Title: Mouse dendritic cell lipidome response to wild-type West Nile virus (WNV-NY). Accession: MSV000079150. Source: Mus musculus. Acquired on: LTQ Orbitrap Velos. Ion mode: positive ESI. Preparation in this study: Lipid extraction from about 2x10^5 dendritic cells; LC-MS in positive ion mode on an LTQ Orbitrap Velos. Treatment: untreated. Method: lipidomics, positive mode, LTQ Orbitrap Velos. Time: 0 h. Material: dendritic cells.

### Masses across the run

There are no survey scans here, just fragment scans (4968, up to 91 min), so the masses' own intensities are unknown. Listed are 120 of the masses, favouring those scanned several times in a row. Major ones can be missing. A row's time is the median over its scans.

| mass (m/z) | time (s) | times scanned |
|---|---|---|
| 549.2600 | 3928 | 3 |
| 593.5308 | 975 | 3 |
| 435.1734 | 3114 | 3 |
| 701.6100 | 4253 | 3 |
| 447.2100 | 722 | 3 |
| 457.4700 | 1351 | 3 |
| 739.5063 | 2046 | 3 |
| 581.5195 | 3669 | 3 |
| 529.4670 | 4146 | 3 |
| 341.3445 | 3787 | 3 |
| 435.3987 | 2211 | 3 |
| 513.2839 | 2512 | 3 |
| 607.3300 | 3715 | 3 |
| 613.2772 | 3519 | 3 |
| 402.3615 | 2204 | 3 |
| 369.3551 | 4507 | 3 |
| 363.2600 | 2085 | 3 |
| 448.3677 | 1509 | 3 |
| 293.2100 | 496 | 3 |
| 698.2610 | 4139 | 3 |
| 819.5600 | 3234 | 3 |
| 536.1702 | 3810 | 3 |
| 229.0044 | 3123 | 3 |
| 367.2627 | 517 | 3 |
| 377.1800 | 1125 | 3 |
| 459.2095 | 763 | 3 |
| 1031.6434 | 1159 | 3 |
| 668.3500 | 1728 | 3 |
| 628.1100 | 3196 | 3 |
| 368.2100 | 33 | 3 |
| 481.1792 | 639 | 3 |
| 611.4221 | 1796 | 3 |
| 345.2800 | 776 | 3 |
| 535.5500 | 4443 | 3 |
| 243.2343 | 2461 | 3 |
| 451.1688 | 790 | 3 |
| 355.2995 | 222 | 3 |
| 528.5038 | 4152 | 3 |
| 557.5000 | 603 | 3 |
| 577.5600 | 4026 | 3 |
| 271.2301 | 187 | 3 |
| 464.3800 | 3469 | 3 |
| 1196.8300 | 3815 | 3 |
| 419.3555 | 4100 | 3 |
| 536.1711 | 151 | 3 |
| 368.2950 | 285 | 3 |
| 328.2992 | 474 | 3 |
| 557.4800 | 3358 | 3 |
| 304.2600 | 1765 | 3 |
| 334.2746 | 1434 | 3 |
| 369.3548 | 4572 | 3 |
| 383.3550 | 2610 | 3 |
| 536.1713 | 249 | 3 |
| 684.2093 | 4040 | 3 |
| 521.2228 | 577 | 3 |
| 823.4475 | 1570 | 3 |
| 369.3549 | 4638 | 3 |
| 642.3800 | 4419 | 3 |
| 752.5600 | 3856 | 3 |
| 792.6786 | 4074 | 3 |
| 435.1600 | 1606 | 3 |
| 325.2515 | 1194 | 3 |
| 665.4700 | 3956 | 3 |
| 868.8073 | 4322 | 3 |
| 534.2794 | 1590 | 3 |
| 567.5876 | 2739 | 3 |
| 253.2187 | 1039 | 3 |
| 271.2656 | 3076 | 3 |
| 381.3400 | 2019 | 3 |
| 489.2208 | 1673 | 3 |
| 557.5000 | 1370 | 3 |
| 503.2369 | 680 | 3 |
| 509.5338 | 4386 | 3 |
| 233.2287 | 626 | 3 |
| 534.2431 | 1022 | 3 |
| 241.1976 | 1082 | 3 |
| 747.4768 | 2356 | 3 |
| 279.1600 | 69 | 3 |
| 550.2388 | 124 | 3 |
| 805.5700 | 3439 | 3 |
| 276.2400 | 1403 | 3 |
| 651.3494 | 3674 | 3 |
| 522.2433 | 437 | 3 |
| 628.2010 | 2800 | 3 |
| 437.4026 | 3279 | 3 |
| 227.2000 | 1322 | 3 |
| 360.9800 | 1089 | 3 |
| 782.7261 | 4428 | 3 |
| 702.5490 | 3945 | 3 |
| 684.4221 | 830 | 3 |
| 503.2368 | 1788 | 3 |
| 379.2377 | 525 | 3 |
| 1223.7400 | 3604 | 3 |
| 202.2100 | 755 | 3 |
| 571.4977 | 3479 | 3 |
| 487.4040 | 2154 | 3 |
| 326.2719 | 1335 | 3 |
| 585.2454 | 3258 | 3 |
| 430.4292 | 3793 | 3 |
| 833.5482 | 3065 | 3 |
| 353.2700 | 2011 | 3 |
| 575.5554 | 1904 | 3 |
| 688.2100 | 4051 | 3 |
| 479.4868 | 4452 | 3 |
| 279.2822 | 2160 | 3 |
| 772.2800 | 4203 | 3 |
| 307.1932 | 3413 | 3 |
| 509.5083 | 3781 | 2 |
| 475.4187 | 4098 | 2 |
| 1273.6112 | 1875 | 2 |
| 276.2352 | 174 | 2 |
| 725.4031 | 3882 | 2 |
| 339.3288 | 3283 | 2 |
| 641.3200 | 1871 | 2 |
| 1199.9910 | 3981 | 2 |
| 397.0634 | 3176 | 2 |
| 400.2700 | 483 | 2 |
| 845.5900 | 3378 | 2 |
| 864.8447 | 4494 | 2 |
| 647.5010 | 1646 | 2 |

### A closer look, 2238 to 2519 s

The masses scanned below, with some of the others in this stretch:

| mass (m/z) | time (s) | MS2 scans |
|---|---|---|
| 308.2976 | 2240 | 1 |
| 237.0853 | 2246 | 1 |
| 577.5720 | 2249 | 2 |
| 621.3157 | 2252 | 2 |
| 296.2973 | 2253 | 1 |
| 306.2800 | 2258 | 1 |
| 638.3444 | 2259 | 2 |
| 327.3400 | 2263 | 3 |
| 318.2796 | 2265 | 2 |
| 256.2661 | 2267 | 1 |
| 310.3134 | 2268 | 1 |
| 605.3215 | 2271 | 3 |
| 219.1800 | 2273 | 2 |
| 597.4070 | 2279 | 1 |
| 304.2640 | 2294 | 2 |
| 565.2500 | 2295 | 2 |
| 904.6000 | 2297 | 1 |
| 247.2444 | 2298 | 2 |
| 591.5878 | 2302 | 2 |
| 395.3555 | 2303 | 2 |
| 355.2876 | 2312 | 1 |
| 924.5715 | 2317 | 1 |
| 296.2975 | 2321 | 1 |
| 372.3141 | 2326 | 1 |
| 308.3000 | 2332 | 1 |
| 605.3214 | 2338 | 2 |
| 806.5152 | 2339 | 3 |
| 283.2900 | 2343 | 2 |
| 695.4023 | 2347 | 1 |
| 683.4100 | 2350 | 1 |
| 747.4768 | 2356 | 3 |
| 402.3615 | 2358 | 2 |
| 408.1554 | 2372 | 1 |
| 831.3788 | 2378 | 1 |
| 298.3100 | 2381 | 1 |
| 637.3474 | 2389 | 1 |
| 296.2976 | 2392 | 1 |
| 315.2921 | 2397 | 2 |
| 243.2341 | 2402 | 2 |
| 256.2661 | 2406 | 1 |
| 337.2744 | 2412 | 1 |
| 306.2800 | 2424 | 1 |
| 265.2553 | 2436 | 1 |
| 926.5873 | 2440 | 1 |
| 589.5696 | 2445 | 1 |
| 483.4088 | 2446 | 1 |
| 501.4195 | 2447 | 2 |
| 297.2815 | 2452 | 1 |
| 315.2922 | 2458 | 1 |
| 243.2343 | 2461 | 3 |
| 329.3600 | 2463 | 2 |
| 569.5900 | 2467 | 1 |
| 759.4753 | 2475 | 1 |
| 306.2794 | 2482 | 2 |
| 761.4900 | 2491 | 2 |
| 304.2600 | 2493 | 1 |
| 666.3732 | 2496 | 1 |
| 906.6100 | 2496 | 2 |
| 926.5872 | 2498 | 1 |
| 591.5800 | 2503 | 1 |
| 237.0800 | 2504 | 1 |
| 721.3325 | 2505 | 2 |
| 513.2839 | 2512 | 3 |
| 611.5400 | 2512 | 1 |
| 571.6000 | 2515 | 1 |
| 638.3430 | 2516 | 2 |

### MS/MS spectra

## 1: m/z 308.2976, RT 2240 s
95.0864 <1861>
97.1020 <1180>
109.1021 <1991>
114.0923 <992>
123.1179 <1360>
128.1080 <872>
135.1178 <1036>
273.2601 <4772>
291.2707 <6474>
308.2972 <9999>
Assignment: Probably FA 20:2 amide, C20H37NO, as [M+H]+. Confidence 0.88.
Peaks: 95.0864 C7H11+ | 97.1020 C7H13+ | 109.1021 C8H13+ | 114.0923 C6H12NO+ | 123.1179 C9H15+ | 128.1080 C7H14NO+ | 135.1178 C10H15+ | 273.2601 C20H33+ (H2O + NH3 lost) | 291.2707 C20H35O+ (NH3 lost) | 308.2972 C20H38NO+ (precursor)

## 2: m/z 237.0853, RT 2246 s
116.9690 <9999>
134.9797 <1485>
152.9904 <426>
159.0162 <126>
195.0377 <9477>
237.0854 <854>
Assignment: Reads as calcium adduct ion (CaC8H21O3S+). Confidence 0.93.

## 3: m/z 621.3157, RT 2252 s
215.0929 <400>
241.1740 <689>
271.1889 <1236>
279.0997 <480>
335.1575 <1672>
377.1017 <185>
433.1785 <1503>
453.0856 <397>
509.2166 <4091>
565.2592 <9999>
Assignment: The ion is C33H51O7P2+. A better scan would help confirm this.

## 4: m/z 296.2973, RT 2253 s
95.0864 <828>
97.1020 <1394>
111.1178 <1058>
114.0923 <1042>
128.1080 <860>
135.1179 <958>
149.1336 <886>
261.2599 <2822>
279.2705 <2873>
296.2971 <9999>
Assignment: The ion is C19H38NO+. Confidence 1.00. Likely class: Fatty Acyls.
Peaks: 95.0864 C7H11+ | 97.1020 C7H13+ | 111.1178 C8H15+ | 114.0923 C6H12NO+ | 128.1080 C7H14NO+ | 135.1179 C10H15+ | 149.1336 C11H17+ | 261.2599 C19H33+ (H2O + NH3 lost) | 279.2705 C19H35O+ (NH3 lost) | 296.2971 C19H38NO+ (precursor)

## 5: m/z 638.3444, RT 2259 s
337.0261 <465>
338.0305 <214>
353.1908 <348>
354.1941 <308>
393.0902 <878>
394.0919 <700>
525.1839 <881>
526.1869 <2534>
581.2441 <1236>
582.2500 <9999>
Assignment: Tentative composition C33H54NO7P2+. Another ion of the same compound would help confirm this. Some main peaks are unassigned, so the spectrum may be mixed.

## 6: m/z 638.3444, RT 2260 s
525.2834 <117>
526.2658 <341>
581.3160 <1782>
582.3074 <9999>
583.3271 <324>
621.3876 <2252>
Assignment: Ion C37H42F2N7O+; neutral C37H41F2N7O, RDBE 20; structure open.
Peaks: 581.3160 C36H39F2N4O+ (CH3N3 lost) | 582.3074 C35H38F2N5O+ (C2H4N2 lost)

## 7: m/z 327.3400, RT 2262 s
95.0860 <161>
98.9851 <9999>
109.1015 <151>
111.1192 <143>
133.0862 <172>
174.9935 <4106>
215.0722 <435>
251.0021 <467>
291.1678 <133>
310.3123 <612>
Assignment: The ion is C20H43N2O+. A better scan would help confirm this. Some main peaks are unassigned, so the spectrum may be mixed.

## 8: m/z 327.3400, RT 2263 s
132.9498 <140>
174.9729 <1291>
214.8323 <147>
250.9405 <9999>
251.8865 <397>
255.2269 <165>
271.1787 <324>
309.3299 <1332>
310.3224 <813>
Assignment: The ion is C20H43N2O+. A better scan would help confirm this. Some main peaks are unassigned, so the spectrum may be mixed.

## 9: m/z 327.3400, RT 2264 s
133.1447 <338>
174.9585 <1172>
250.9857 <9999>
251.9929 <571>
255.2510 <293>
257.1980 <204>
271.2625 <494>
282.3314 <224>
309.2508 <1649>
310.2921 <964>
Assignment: The ion is C20H43N2O+. A better scan would help confirm this. Some main peaks are unassigned, so the spectrum may be mixed.

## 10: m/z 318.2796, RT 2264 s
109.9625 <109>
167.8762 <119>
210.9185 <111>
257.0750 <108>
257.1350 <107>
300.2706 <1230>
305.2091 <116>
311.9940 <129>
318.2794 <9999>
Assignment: The ion is C19H37NNaO+. Another ion of the same compound would help confirm this.

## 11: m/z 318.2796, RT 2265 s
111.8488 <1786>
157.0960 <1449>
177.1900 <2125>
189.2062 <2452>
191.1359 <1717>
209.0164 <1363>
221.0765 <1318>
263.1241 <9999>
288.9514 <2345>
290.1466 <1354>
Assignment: The ion is C19H37NNaO+. Another ion of the same compound would help confirm this.

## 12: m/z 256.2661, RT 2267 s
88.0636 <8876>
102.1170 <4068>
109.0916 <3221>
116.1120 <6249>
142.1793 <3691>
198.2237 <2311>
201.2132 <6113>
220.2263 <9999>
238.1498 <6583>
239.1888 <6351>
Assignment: Tentative composition C16H34NO+. A better scan would help confirm this. Some main peaks are unassigned, so the spectrum may be mixed.

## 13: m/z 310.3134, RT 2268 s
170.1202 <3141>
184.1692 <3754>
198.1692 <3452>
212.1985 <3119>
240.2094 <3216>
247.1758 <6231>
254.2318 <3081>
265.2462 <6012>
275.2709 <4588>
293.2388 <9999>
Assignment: Tentative composition C20H40NO+. Some main peaks are unassigned, so the spectrum may be mixed.

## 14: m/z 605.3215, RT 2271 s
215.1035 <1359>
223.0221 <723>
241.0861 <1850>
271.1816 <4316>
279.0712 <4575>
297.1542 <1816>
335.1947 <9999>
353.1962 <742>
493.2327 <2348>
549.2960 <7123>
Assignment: [M+H]+ of C33H50O6P2, probably Bis (2,4-di-tert-butylphenyl) pentaerythritol diphosphite, CC(C)(C)c1ccc(OP2OCC3(CO2)COP(Oc2ccc(C(C)(C)C)cc2C(C)(C)C)OC3)c(C(C)(C)C)c1. Confidence 0.73. Likely class: Benzene and substituted derivatives. A better scan would help confirm this.
Ranked candidates for C33H50O6P2 [M+H]+: Bis (2,4-di-tert-butylphenyl) pentaerythritol diphosphite, CC(C)(C)c1ccc(OP2OCC3(CO2)COP(Oc2ccc(C(C)(C)C)cc2C(C)(C)C)OC3)c(C(C)(C)C)c1, p=73% | other, p=27%
Peaks: 493.2327 C26H39O5P2+ | 549.2960 C30H47O5P2+ (C3H4O lost)

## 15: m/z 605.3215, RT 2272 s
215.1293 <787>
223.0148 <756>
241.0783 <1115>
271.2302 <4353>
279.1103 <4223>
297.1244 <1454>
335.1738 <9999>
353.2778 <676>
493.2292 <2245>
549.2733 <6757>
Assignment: The ion is C33H51O6P2+. A better scan would help confirm this.

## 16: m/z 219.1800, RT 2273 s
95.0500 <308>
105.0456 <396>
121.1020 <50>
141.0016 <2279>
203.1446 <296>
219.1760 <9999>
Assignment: No annotation.

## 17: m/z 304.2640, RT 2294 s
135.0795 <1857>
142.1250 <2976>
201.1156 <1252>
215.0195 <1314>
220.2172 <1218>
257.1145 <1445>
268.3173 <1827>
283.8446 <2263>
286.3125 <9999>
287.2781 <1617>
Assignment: The ion is C18H35NNaO+. Another ion of the same compound would help confirm this.

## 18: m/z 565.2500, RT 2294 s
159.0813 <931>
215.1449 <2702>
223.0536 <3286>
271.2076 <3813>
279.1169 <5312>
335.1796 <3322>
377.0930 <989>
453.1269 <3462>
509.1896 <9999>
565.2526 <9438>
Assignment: Tentative composition C29H43O7P2+. Confidence 0.58.
Peaks: 159.0813 C11H11O+ | 215.1449 C15H19O+ | 223.0536 C11H12O3P+ | 271.2076 C19H27O+ | 279.1169 C15H20O3P+ | 335.1796 C19H28O3P+ | 377.0930 C15H23O7P2+ | 453.1269 C21H27O7P2+ | 509.1896 C25H35O7P2+ (C4H8 lost) | 565.2526 C29H43O7P2+ (precursor)

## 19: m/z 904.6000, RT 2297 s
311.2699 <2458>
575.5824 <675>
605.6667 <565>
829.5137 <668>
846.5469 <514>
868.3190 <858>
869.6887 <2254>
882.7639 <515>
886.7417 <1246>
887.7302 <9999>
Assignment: Tentative composition C47H87NO13P+. Some main peaks are unassigned, so the spectrum may be mixed.

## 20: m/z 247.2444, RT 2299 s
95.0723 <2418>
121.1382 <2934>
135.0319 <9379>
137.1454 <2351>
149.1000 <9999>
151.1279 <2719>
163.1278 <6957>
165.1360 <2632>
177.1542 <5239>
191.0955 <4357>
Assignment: The ion is C18H31+. A better scan would help confirm this. Some main peaks are unassigned, so the spectrum may be mixed.

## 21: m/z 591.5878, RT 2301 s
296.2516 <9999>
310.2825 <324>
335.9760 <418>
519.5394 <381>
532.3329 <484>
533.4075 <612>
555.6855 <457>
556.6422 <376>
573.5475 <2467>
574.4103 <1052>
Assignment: Ranked ion formulas (unconfirmed): C38H75N2O2+ 0.10.

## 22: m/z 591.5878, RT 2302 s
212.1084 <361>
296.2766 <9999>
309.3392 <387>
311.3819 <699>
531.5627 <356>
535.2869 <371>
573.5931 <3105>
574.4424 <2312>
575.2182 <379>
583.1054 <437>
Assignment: Tentative composition C38H75N2O2+. Some main peaks are unassigned, so the spectrum may be mixed.

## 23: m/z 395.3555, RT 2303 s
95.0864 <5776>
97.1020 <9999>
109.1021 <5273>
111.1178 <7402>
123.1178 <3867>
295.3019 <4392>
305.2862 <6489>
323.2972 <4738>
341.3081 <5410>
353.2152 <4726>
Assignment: The ion is C25H47O3+. Confidence 0.97.
Peaks: 95.0864 C7H11+ | 97.1020 C7H13+ | 109.1021 C8H13+ | 111.1178 C8H15+ | 123.1178 C9H15+ | 295.3019 C20H39O+ | 305.2862 C21H37O+ (C4H10O2 lost) | 323.2972 C21H39O2+ (C4H8O lost) | 341.3081 C21H41O3+ (C4H6 lost)

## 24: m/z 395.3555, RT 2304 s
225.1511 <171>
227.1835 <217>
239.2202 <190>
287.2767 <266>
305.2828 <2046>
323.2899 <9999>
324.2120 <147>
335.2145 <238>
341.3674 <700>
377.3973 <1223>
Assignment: The ion is C25H47O3+. A better scan would help confirm this. Some main peaks are unassigned, so the spectrum may be mixed.

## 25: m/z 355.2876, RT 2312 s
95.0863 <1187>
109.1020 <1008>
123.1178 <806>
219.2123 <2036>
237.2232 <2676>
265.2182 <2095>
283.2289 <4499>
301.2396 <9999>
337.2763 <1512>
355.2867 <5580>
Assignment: The ion is C21H39O4+. Confidence 0.96.
Ranked candidates for C21H38O4 [M+H]+: 1,6-dioxacyclotricosane-7,23-dione, O=C1CCCCCCCCCCCCCCCC(=O)OCCCCO1, p=13% | other, p=87%
Peaks: 95.0863 C7H11+ | 109.1020 C8H13+ | 123.1178 C9H15+ | 219.2123 C16H27+ | 237.2232 C16H29O+ | 265.2182 C17H29O2+ (C4H10O2 lost) | 283.2289 C17H31O3+ (C4H8O lost) | 301.2396 C17H33O4+ (C4H6 lost) | 337.2763 C21H37O3+ (H2O lost) | 355.2867 C21H39O4+ (precursor)

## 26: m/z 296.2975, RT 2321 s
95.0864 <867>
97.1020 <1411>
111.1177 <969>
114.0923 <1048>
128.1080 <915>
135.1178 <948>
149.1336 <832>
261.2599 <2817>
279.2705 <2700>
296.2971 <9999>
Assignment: The ion is C19H38NO+. Confidence 1.00.
Peaks: 95.0864 C7H11+ | 97.1020 C7H13+ | 111.1177 C8H15+ | 114.0923 C6H12NO+ | 128.1080 C7H14NO+ | 135.1178 C10H15+ | 149.1336 C11H17+ | 261.2599 C19H33+ (H2O + NH3 lost) | 279.2705 C19H35O+ (NH3 lost) | 296.2971 C19H38NO+ (precursor)

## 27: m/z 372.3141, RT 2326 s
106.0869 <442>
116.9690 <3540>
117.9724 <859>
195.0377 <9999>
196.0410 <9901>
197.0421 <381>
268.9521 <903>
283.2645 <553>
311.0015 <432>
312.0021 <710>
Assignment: Tentative composition C21H42NO4+. A better scan would help confirm this. Some main peaks are unassigned, so the spectrum may be mixed.

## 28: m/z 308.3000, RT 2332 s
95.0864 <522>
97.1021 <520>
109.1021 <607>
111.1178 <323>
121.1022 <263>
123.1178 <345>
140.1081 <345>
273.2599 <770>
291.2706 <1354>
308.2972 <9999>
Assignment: Small ions: 97.1021 C7H13+, 95.0864 C7H11+.

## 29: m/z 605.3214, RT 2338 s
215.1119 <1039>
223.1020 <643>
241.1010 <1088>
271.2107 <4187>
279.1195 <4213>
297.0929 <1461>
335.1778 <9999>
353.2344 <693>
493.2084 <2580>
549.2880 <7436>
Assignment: [M+H]+ of C33H50O6P2, probably Bis (2,4-di-tert-butylphenyl) pentaerythritol diphosphite, CC(C)(C)c1ccc(OP2OCC3(CO2)COP(Oc2ccc(C(C)(C)C)cc2C(C)(C)C)OC3)c(C(C)(C)C)c1. Confidence 0.73. Likely class: Benzene and substituted derivatives. A better scan would help confirm this.
Ranked candidates for C33H50O6P2 [M+H]+: Bis (2,4-di-tert-butylphenyl) pentaerythritol diphosphite, CC(C)(C)c1ccc(OP2OCC3(CO2)COP(Oc2ccc(C(C)(C)C)cc2C(C)(C)C)OC3)c(C(C)(C)C)c1, p=73% | other, p=27%
Peaks: 241.1010 C12H18O3P+ | 279.1195 C22H15+ | 297.0929 C21H13O2+ | 335.1778 C12H33O6P2+

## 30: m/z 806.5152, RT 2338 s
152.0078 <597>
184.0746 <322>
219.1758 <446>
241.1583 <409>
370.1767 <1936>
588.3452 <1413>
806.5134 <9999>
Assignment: [M+Na]+ of C48H69N3O6; a weak lead is CC(C)Cc1cc(Cn2c(=O)n(Cc3cc(CC(C)C)c(O)c(C(C)(C)C)c3)c(=O)n(Cc3cc(CC(C)C)c(O)c(C(C)(C)C)c3)c2=O)cc(C(C)(C)C)c1O or something close to it. Confidence 0.51. Likely class: Benzene and substituted derivatives.
Peaks: 152.0078 C3H3N3NaO3+ | 219.1758 C15H23O+ | 241.1583 C15H22NaO+ | 370.1767 C18H25N3NaO4+ | 588.3452 C33H47N3NaO5+ | 806.5134 C48H69N3NaO6+ (precursor)

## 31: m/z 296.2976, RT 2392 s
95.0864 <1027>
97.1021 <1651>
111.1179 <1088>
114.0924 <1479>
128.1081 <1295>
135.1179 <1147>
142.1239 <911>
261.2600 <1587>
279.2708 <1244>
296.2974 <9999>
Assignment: Probably FA 19:1 amide, C19H37NO, as [M+H]+. Confidence 0.78.
Peaks: 95.0864 C7H11+ | 97.1021 C7H13+ | 111.1179 C8H15+ | 114.0924 C6H12NO+ | 128.1081 C7H14NO+ | 135.1179 C10H15+ | 142.1239 C8H16NO+ | 261.2600 C19H33+ (H2O + NH3 lost) | 279.2708 C19H35O+ (NH3 lost) | 296.2974 C19H38NO+ (precursor)

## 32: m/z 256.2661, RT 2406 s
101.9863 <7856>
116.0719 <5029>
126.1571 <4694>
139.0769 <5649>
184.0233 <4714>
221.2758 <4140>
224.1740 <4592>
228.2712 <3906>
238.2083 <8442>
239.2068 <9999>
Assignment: Tentative composition C16H34NO+. A better scan would help confirm this. Some main peaks are unassigned, so the spectrum may be mixed.

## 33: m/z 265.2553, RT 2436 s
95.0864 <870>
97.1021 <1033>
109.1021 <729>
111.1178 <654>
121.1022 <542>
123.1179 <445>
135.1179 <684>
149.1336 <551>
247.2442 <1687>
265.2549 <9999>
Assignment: The ion is C18H33O+. Confidence 1.00. Likely class: Fatty Acyls.
Peaks: 95.0864 C7H11+ | 97.1021 C7H13+ | 109.1021 C8H13+ | 111.1178 C8H15+ | 121.1022 C9H13+ | 123.1179 C9H15+ | 135.1179 C10H15+ | 149.1336 C11H17+ | 247.2442 C18H31+ (H2O lost) | 265.2549 C18H33O+ (precursor)

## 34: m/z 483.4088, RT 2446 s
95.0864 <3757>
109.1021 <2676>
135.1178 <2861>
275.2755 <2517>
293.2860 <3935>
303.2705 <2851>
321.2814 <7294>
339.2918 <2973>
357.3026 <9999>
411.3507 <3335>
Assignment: Ranked ion formulas (unconfirmed): C29H55O5+ 0.90. Top candidate: [M+H]+ of C29H54O5. If C29H55O5+: fragments: 411.3507 C25H47O4+, 357.3026 C21H41O4+, 339.2918 C21H39O3+, 321.2814 C21H37O2+, 293.2860 C20H37O+, 275.2755 C20H35+, 135.1178 C10H15+, 109.1021 C8H13+, 95.0864 C7H11+.

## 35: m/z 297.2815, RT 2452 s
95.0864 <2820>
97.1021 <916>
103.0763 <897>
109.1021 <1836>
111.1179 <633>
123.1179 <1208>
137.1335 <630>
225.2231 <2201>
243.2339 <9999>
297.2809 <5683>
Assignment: Tentative composition C19H37O2+. Confidence 0.81.
Ranked candidates for C19H36O2 [M+H]+: cyclobutyl pentadecanoate, CCCCCCCCCCCCCCC(=O)OC1CCC1, p=15% | other, p=85%
Peaks: 95.0864 C7H11+ | 97.1021 C7H13+ | 103.0763 C5H11O2+ | 109.1021 C8H13+ | 111.1179 C8H15+ | 123.1179 C9H15+ | 137.1335 C10H17+ | 225.2231 C15H29O+ (C4H8O lost) | 243.2339 C15H31O2+ (C4H6 lost) | 297.2809 C19H37O2+ (precursor)

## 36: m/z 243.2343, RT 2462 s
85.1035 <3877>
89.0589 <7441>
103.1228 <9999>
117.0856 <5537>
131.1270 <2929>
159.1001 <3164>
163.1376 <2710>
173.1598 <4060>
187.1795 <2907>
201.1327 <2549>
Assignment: The ion is C15H31O2+. A better scan would help confirm this. Some main peaks are unassigned, so the spectrum may be mixed.

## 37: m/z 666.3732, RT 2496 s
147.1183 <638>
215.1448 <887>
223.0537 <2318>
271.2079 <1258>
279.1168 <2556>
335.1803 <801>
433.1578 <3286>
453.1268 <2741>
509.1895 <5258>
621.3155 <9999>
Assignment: Ranked ion formulas (unconfirmed): C35H58NO7P2+ 0.23. Neutral losses: C2H7N to 621.3155. Small ions: 147.1183 C11H15+.

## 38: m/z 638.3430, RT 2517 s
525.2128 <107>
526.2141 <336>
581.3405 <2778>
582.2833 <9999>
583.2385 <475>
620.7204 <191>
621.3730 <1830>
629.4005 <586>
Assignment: Tentative composition C33H54NO7P2+. Another ion of the same compound would help confirm this.

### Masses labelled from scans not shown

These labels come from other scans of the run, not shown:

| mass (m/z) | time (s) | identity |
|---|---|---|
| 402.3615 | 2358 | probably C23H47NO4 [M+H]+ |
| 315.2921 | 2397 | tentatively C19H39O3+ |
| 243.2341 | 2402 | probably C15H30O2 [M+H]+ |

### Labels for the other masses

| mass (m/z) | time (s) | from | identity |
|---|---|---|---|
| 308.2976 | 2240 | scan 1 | likely FA 20:2 amide, C20H37NO [M+H]+ |
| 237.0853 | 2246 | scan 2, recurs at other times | probably a calcium adduct ion (perhaps background, or a peak's tail) |
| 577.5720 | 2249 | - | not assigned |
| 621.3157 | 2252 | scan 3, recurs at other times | probably C33H51O7P2+ (perhaps background, or a peak's tail) |
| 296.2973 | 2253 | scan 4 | C19H38NO+ |
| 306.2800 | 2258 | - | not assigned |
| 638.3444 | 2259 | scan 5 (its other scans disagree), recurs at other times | tentatively C33H54NO7P2+ (the spectrum may be mixed) (perhaps background, or a peak's tail) |
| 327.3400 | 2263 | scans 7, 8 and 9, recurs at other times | probably C20H43N2O+ (the spectrum may be mixed) (perhaps background, or a peak's tail) |
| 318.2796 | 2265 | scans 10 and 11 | probably C19H37NNaO+ |
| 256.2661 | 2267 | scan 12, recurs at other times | tentatively C16H34NO+ (the spectrum may be mixed) (perhaps background, or a peak's tail) |
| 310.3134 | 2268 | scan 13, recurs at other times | tentatively C20H40NO+ (the spectrum may be mixed) (perhaps background, or a peak's tail) |
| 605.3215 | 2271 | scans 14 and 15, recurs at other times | likely Bis (2,4-di-tert-butylphenyl) pentaerythritol diphosphite, C33H50O6P2 [M+H]+, usually a lab contaminant (perhaps background, or a peak's tail) |
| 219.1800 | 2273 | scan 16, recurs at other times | not assigned (perhaps background, or a peak's tail) |
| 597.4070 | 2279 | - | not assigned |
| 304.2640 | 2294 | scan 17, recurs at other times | probably C18H35NNaO+ (perhaps background, or a peak's tail) |
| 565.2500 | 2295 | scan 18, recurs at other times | tentatively C29H43O7P2+ (perhaps background, or a peak's tail) |
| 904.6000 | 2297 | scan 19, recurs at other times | tentatively C47H87NO13P+ (the spectrum may be mixed) (perhaps background, or a peak's tail) |
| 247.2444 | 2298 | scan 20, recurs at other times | probably C18H31+ (the spectrum may be mixed) (perhaps background, or a peak's tail) |
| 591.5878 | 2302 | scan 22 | tentatively C38H75N2O2+ (the spectrum may be mixed) |
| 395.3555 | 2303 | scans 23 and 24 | C25H47O3+ |
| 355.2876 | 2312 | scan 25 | C21H39O4+ |
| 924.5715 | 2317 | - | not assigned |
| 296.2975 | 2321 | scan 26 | C19H38NO+ |
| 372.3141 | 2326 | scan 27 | tentatively C21H42NO4+ (the spectrum may be mixed) |
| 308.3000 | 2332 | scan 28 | not assigned |
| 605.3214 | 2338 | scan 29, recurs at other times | likely Bis (2,4-di-tert-butylphenyl) pentaerythritol diphosphite, C33H50O6P2 [M+H]+, usually a lab contaminant (perhaps background, or a peak's tail) |
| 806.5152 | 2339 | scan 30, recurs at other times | tentatively CC(C)Cc1cc(Cn2c(=O)n(Cc3cc(CC(C)C)c(O)c(C(C)(C)C)c3)c(=O)n(Cc3cc(CC(C)C)c(O)c(C(C)(C)C)c3)c2=O)cc(C(C)(C)C)c1O or an isomer, C48H69N3O6 [M+Na]+, usually a lab contaminant (perhaps background, or a peak's tail) |
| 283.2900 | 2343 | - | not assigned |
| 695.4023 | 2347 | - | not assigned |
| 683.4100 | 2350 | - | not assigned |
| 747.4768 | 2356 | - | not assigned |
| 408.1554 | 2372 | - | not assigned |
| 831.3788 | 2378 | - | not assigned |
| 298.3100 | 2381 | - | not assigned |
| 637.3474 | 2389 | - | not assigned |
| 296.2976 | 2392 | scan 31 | likely FA 19:1 amide, C19H37NO [M+H]+, usually a lab contaminant |
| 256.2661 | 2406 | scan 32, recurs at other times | tentatively C16H34NO+ (the spectrum may be mixed) (perhaps background, or a peak's tail) |
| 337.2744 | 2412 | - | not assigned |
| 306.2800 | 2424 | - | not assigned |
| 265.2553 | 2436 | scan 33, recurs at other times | C18H33O+ (perhaps background, or a peak's tail) |
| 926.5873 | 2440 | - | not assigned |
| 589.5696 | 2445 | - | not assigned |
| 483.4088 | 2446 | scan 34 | not assigned |
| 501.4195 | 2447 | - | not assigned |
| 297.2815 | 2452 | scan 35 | tentatively C19H37O2+ |
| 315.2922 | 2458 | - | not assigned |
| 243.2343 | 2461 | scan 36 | probably C15H31O2+ (the spectrum may be mixed) |
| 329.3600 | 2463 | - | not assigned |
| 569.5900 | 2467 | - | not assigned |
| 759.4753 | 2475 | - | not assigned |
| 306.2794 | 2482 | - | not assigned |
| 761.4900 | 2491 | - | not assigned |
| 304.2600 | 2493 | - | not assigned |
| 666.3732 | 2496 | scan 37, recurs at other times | not assigned (perhaps background, or a peak's tail) |
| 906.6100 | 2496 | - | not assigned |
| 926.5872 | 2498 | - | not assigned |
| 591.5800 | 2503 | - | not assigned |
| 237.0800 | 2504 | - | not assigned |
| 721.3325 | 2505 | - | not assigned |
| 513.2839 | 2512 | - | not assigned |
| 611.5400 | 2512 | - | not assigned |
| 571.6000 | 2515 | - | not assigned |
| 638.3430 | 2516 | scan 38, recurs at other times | tentatively C33H54NO7P2+ (perhaps background, or a peak's tail) |